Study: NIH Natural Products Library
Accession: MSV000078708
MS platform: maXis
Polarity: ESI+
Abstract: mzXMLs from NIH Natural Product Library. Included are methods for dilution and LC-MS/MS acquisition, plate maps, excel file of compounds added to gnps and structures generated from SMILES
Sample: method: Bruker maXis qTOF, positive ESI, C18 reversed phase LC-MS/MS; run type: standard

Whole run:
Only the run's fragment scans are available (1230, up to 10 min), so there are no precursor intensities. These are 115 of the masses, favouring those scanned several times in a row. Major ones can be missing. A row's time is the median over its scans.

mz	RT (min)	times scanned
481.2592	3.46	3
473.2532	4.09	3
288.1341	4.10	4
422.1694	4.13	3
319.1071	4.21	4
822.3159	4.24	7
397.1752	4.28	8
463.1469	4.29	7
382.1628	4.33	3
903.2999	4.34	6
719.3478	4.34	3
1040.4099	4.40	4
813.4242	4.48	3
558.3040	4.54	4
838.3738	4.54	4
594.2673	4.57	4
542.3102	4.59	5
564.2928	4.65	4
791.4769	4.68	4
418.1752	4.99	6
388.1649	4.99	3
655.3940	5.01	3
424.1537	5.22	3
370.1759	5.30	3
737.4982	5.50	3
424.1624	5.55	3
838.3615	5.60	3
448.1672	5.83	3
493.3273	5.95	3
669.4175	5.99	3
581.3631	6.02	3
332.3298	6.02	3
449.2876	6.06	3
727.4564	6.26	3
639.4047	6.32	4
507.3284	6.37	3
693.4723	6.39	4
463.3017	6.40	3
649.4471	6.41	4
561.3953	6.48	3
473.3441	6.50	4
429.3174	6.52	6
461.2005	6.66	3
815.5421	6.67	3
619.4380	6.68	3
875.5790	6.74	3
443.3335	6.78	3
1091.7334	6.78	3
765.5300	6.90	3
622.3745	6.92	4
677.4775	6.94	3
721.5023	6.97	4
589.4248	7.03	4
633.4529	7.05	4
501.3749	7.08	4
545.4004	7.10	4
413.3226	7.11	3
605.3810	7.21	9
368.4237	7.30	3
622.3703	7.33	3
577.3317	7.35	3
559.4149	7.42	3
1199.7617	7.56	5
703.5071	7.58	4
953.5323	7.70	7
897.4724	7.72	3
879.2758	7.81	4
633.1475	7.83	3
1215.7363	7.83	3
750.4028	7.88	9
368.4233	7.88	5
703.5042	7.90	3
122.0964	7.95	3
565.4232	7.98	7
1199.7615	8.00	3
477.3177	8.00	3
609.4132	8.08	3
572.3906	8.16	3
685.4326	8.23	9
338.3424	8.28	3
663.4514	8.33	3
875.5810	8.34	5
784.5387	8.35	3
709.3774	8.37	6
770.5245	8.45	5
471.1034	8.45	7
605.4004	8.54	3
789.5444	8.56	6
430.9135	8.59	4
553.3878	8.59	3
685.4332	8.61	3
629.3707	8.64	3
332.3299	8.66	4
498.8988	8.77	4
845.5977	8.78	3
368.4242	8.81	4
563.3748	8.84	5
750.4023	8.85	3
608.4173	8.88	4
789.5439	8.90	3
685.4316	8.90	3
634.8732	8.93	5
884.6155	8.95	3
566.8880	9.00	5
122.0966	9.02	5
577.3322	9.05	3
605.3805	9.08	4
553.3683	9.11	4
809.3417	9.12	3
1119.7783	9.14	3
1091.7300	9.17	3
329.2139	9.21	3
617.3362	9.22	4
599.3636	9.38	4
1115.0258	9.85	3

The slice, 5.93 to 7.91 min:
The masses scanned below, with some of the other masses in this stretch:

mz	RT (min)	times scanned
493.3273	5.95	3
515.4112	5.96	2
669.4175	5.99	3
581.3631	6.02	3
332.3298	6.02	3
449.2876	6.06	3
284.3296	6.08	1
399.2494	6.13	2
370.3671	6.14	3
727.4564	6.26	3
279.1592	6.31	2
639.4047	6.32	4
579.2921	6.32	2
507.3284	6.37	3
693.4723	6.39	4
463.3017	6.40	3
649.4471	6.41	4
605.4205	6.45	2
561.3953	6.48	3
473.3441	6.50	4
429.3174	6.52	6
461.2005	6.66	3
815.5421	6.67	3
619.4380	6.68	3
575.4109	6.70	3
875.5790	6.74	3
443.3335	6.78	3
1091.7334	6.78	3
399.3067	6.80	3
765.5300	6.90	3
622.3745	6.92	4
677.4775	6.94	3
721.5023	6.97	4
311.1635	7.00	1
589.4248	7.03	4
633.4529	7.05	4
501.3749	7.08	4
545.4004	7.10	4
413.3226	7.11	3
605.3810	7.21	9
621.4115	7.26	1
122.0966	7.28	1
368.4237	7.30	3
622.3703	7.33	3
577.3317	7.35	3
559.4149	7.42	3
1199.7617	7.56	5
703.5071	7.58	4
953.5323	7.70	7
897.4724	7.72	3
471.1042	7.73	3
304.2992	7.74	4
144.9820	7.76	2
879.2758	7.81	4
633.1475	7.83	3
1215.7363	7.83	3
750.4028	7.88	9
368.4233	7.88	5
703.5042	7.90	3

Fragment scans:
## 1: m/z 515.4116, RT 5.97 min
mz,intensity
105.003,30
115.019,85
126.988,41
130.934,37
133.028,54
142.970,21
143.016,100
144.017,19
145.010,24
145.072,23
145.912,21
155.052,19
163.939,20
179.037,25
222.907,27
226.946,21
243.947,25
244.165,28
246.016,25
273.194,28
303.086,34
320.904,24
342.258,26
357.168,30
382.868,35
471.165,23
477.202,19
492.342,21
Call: Tentative composition C30H59O4S+. Some main peaks are unassigned, so the spectrum may be mixed.

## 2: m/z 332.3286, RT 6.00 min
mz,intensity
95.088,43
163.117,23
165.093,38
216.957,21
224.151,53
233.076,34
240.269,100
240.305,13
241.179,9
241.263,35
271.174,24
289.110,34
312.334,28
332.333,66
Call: Tentatively Benzyl-dimethyl-tetradecylammonium, CCCCCCCCCCCCCC[N+](C)(C)Cc1ccccc1 or a related isomer (C23H42N, [M]+). Some main peaks are unassigned, so the spectrum may be mixed.

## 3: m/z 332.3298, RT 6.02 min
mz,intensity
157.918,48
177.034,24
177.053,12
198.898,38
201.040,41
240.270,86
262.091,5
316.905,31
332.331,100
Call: Tentatively Benzyl-dimethyl-tetradecylammonium, CCCCCCCCCCCCCC[N+](C)(C)Cc1ccccc1 or a related isomer (C23H42N, [M]+).

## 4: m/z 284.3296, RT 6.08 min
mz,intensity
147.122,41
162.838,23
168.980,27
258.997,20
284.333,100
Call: Tentative composition C19H42N+. Some main peaks are unassigned, so the spectrum may be mixed.

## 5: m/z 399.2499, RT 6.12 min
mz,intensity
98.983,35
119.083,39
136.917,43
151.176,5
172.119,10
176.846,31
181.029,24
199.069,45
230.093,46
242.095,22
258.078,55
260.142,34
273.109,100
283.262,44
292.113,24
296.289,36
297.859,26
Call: [M+H]+ of C18H39O7P; best candidate, uncertain: Tri(butoxyethyl)phosphate, CCCCOCCOP(=O)(OCCOCCCC)OCCOCCCC. Some main peaks are unassigned, so the spectrum may be mixed.

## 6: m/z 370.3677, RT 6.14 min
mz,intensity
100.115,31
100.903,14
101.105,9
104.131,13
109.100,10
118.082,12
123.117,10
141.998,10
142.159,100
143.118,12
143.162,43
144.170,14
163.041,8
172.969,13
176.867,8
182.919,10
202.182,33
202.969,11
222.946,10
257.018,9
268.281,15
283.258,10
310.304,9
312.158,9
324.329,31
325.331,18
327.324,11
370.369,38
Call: Tentative composition C23H48NO2+.

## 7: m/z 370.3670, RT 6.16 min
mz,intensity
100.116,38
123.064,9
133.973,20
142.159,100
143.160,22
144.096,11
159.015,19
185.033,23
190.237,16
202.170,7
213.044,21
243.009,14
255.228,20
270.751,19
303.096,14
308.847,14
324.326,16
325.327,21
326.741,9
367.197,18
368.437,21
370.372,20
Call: Tentative composition C23H48NO2+. A better scan would help confirm this. Some main peaks are unassigned, so the spectrum may be mixed.

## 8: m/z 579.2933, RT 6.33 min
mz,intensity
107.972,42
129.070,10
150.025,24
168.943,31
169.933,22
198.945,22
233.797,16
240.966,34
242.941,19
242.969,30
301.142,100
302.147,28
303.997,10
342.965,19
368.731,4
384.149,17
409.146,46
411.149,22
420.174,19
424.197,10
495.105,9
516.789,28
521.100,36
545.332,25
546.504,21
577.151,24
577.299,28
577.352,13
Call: Tentative composition C32H44NaO8+. A better scan would help confirm this. Some main peaks are unassigned, so the spectrum may be mixed.

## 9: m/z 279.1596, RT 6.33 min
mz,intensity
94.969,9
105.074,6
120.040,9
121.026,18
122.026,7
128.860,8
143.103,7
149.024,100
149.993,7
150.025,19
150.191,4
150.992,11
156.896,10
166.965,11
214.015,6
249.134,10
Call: Likely formula C16H22O4 ([M+H]+, ion C16H23O4+). Likely class: Benzene and substituted derivatives.
Assigned peaks: 149.024 C8H5O3+

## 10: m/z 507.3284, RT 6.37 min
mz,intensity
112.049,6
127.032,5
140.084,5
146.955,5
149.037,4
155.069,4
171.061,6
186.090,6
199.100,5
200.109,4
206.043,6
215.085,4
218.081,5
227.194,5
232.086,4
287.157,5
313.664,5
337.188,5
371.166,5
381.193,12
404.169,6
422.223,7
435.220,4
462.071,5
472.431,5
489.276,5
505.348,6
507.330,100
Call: Tentative composition C29H47O7+. A better scan would help confirm this.

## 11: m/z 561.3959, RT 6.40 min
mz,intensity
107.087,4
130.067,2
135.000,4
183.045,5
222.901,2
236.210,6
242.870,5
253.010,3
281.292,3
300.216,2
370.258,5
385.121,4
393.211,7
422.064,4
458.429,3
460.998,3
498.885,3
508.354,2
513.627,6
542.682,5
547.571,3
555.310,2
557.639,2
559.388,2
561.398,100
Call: Tentative composition C28H58NaO9+.

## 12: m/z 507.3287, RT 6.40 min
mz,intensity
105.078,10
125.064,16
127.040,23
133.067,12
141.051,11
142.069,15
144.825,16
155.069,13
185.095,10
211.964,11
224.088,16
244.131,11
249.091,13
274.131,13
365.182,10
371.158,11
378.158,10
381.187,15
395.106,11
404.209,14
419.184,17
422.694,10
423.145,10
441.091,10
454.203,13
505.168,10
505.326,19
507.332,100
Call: Tentative composition C29H47O7+. A better scan would help confirm this. Some main peaks are unassigned, so the spectrum may be mixed.

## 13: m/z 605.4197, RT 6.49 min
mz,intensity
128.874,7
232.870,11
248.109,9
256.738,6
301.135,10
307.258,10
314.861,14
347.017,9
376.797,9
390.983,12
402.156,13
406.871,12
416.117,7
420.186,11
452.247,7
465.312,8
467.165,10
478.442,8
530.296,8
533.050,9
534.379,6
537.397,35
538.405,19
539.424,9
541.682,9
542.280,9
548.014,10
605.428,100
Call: Tentative composition C30H62NaO10+. This ion alone may not settle the call.

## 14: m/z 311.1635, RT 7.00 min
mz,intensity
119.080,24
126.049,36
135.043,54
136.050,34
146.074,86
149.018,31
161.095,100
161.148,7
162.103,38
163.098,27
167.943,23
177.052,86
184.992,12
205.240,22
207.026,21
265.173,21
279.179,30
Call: Tentatively Avobenzone, COc1ccc(C(=O)CC(=O)c2ccc(C(C)(C)C)cc2)cc1 or a related isomer (C20H22O3, [M+H]+). Some main peaks are unassigned, so the spectrum may be mixed.

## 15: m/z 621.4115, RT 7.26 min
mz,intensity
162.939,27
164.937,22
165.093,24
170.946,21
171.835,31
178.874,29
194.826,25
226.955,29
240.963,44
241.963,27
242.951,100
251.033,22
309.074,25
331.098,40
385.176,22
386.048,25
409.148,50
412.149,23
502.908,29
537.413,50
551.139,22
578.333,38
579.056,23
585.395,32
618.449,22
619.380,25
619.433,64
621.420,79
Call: Mass differences fit 2 H2O to 585.395.

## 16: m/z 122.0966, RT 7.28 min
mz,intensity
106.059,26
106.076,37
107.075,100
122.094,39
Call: Likely formula C8H11N ([M+H]+, ion C8H12N+).
Candidates for C8H11N [M+H]+, with the chance of each: N,N-Dimethylaniline, CN(C)c1ccccc1 0.37 | 2,4-Dimethylaniline, Cc1ccc(N)c(C)c1 0.10 | 3,4-Dimethylaniline, Cc1ccc(N)cc1C 0.10 | something else 0.43

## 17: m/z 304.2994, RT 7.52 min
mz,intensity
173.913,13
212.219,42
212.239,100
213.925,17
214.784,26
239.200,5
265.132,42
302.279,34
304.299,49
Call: Tentative composition C21H38N+. Some main peaks are unassigned, so the spectrum may be mixed.

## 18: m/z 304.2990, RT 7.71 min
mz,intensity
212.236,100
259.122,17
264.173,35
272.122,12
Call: Likely Benzododecinium, CCCCCCCCCCCC[N+](C)(C)Cc1ccccc1 or a close isomer (C21H38N, [M]+).
Assigned peaks: 212.236 C14H30N+ (C7H8 lost)
Candidates for C21H38N [M]+, with the chance of each: Benzododecinium, CCCCCCCCCCCC[N+](C)(C)Cc1ccccc1 0.43 | something else 0.57

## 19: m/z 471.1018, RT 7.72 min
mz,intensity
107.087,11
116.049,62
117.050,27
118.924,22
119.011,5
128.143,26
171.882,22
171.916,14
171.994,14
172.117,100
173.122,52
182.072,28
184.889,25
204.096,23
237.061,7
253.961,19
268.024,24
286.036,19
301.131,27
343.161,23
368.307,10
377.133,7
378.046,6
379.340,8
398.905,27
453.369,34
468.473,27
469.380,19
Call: Mass differences fit C8H13NO5 to 268.024. Fragments with one fitting formula: 128.143 C8H18N+, 107.087 C8H11+.

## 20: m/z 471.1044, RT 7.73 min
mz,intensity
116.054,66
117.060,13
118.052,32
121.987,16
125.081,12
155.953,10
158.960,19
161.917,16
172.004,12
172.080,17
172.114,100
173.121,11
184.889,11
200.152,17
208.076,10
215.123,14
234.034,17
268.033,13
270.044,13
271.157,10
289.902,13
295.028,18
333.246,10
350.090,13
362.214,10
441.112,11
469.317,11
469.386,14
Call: Ranked ion formulas (unconfirmed): C19H23N2O10S+ 0.13.

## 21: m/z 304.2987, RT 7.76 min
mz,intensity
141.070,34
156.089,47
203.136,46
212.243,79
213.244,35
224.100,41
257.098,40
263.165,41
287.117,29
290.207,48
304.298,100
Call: Tentative composition C21H38N+. Some main peaks are unassigned, so the spectrum may be mixed.

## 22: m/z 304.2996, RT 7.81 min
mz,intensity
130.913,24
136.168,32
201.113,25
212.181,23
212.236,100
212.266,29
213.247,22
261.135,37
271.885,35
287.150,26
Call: Tentative composition C21H38N+. Some main peaks are unassigned, so the spectrum may be mixed.

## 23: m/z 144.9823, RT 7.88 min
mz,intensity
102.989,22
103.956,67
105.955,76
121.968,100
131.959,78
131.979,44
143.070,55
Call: Reads as iron adduct ion (FeC3H7NO2+).

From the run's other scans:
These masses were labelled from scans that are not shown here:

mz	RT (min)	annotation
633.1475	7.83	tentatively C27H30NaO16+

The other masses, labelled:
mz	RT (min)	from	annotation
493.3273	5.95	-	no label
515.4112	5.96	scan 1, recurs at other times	tentatively C30H59O4S+ (the spectrum may be mixed) (perhaps background, or a peak's tail)
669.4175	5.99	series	likely a PEG-type polymer or detergent, in a series 44.026 Da apart in neutral mass
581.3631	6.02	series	likely a PEG-type polymer or detergent, in a series 44.026 Da apart in neutral mass
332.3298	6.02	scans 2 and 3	tentatively Benzyl-dimethyl-tetradecylammonium or an isomer, C23H42N [M]+ (the spectrum may be mixed), usually a lab contaminant
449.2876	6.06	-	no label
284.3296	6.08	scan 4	tentatively C19H42N+ (the spectrum may be mixed)
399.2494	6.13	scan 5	tentatively Tri(butoxyethyl)phosphate, C18H39O7P [M+H]+ (the spectrum may be mixed), usually a lab contaminant
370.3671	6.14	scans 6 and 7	tentatively C23H48NO2+
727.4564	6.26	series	likely a PEG-type polymer or detergent, in a series 44.026 Da apart in neutral mass
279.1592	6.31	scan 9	probably C16H22O4 [M+H]+
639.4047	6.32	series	likely a PEG-type polymer or detergent, in a series 44.026 Da apart in neutral mass
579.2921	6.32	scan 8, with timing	probably [2M+Na]+ of the molecule that gives 279.1592 (C16H22O4)
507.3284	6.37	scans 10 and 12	tentatively C29H47O7+, in a PEG-type series, so probably a contaminant
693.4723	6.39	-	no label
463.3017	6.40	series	likely a PEG-type polymer or detergent, in a series 44.026 Da apart in neutral mass
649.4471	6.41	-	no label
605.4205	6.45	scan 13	tentatively C30H62NaO10+
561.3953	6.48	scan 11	tentatively C28H58NaO9+
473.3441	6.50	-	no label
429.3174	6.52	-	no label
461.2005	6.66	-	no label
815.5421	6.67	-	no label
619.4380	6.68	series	likely a PEG-type polymer or detergent, in a series 44.026 Da apart in neutral mass
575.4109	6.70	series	likely a PEG-type polymer or detergent, in a series 44.026 Da apart in neutral mass
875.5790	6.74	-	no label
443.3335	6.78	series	likely a PEG-type polymer or detergent, in a series 44.026 Da apart in neutral mass
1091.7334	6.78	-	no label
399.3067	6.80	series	likely a PEG-type polymer or detergent, in a series 44.026 Da apart in neutral mass
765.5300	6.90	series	likely a PEG-type polymer or detergent, in a series 44.026 Da apart in neutral mass
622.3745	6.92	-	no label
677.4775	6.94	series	likely a PEG-type polymer or detergent, in a series 44.026 Da apart in neutral mass
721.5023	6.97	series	likely a PEG-type polymer or detergent, in a series 44.026 Da apart in neutral mass
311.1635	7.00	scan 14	tentatively Avobenzone or an isomer, C20H22O3 [M+H]+ (the spectrum may be mixed)
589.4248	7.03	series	likely a PEG-type polymer or detergent, in a series 44.026 Da apart in neutral mass
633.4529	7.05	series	likely a PEG-type polymer or detergent, in a series 44.026 Da apart in neutral mass
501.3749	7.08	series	likely a PEG-type polymer or detergent, in a series 44.026 Da apart in neutral mass
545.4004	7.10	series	likely a PEG-type polymer or detergent, in a series 44.026 Da apart in neutral mass
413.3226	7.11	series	likely a PEG-type polymer or detergent, in a series 44.026 Da apart in neutral mass
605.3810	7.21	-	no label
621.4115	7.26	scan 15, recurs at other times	no label (perhaps background, or a peak's tail)
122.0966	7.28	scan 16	probably C8H11N [M+H]+
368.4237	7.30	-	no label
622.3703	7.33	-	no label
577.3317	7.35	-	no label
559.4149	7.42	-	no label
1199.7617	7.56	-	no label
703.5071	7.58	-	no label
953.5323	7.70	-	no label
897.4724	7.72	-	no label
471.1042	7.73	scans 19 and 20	no label
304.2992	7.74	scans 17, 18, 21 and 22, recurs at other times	likely Benzododecinium or an isomer, C21H38N [M]+, usually a lab contaminant (perhaps background, or a peak's tail)
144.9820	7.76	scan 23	probably an iron adduct ion
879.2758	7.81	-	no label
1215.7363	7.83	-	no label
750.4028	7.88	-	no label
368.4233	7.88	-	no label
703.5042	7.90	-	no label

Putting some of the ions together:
- At 6.31 min, 2 masses probably come from one molecule, C16H22O4: 279.1592 [M+H]+ and 579.2921 [2M+Na]+.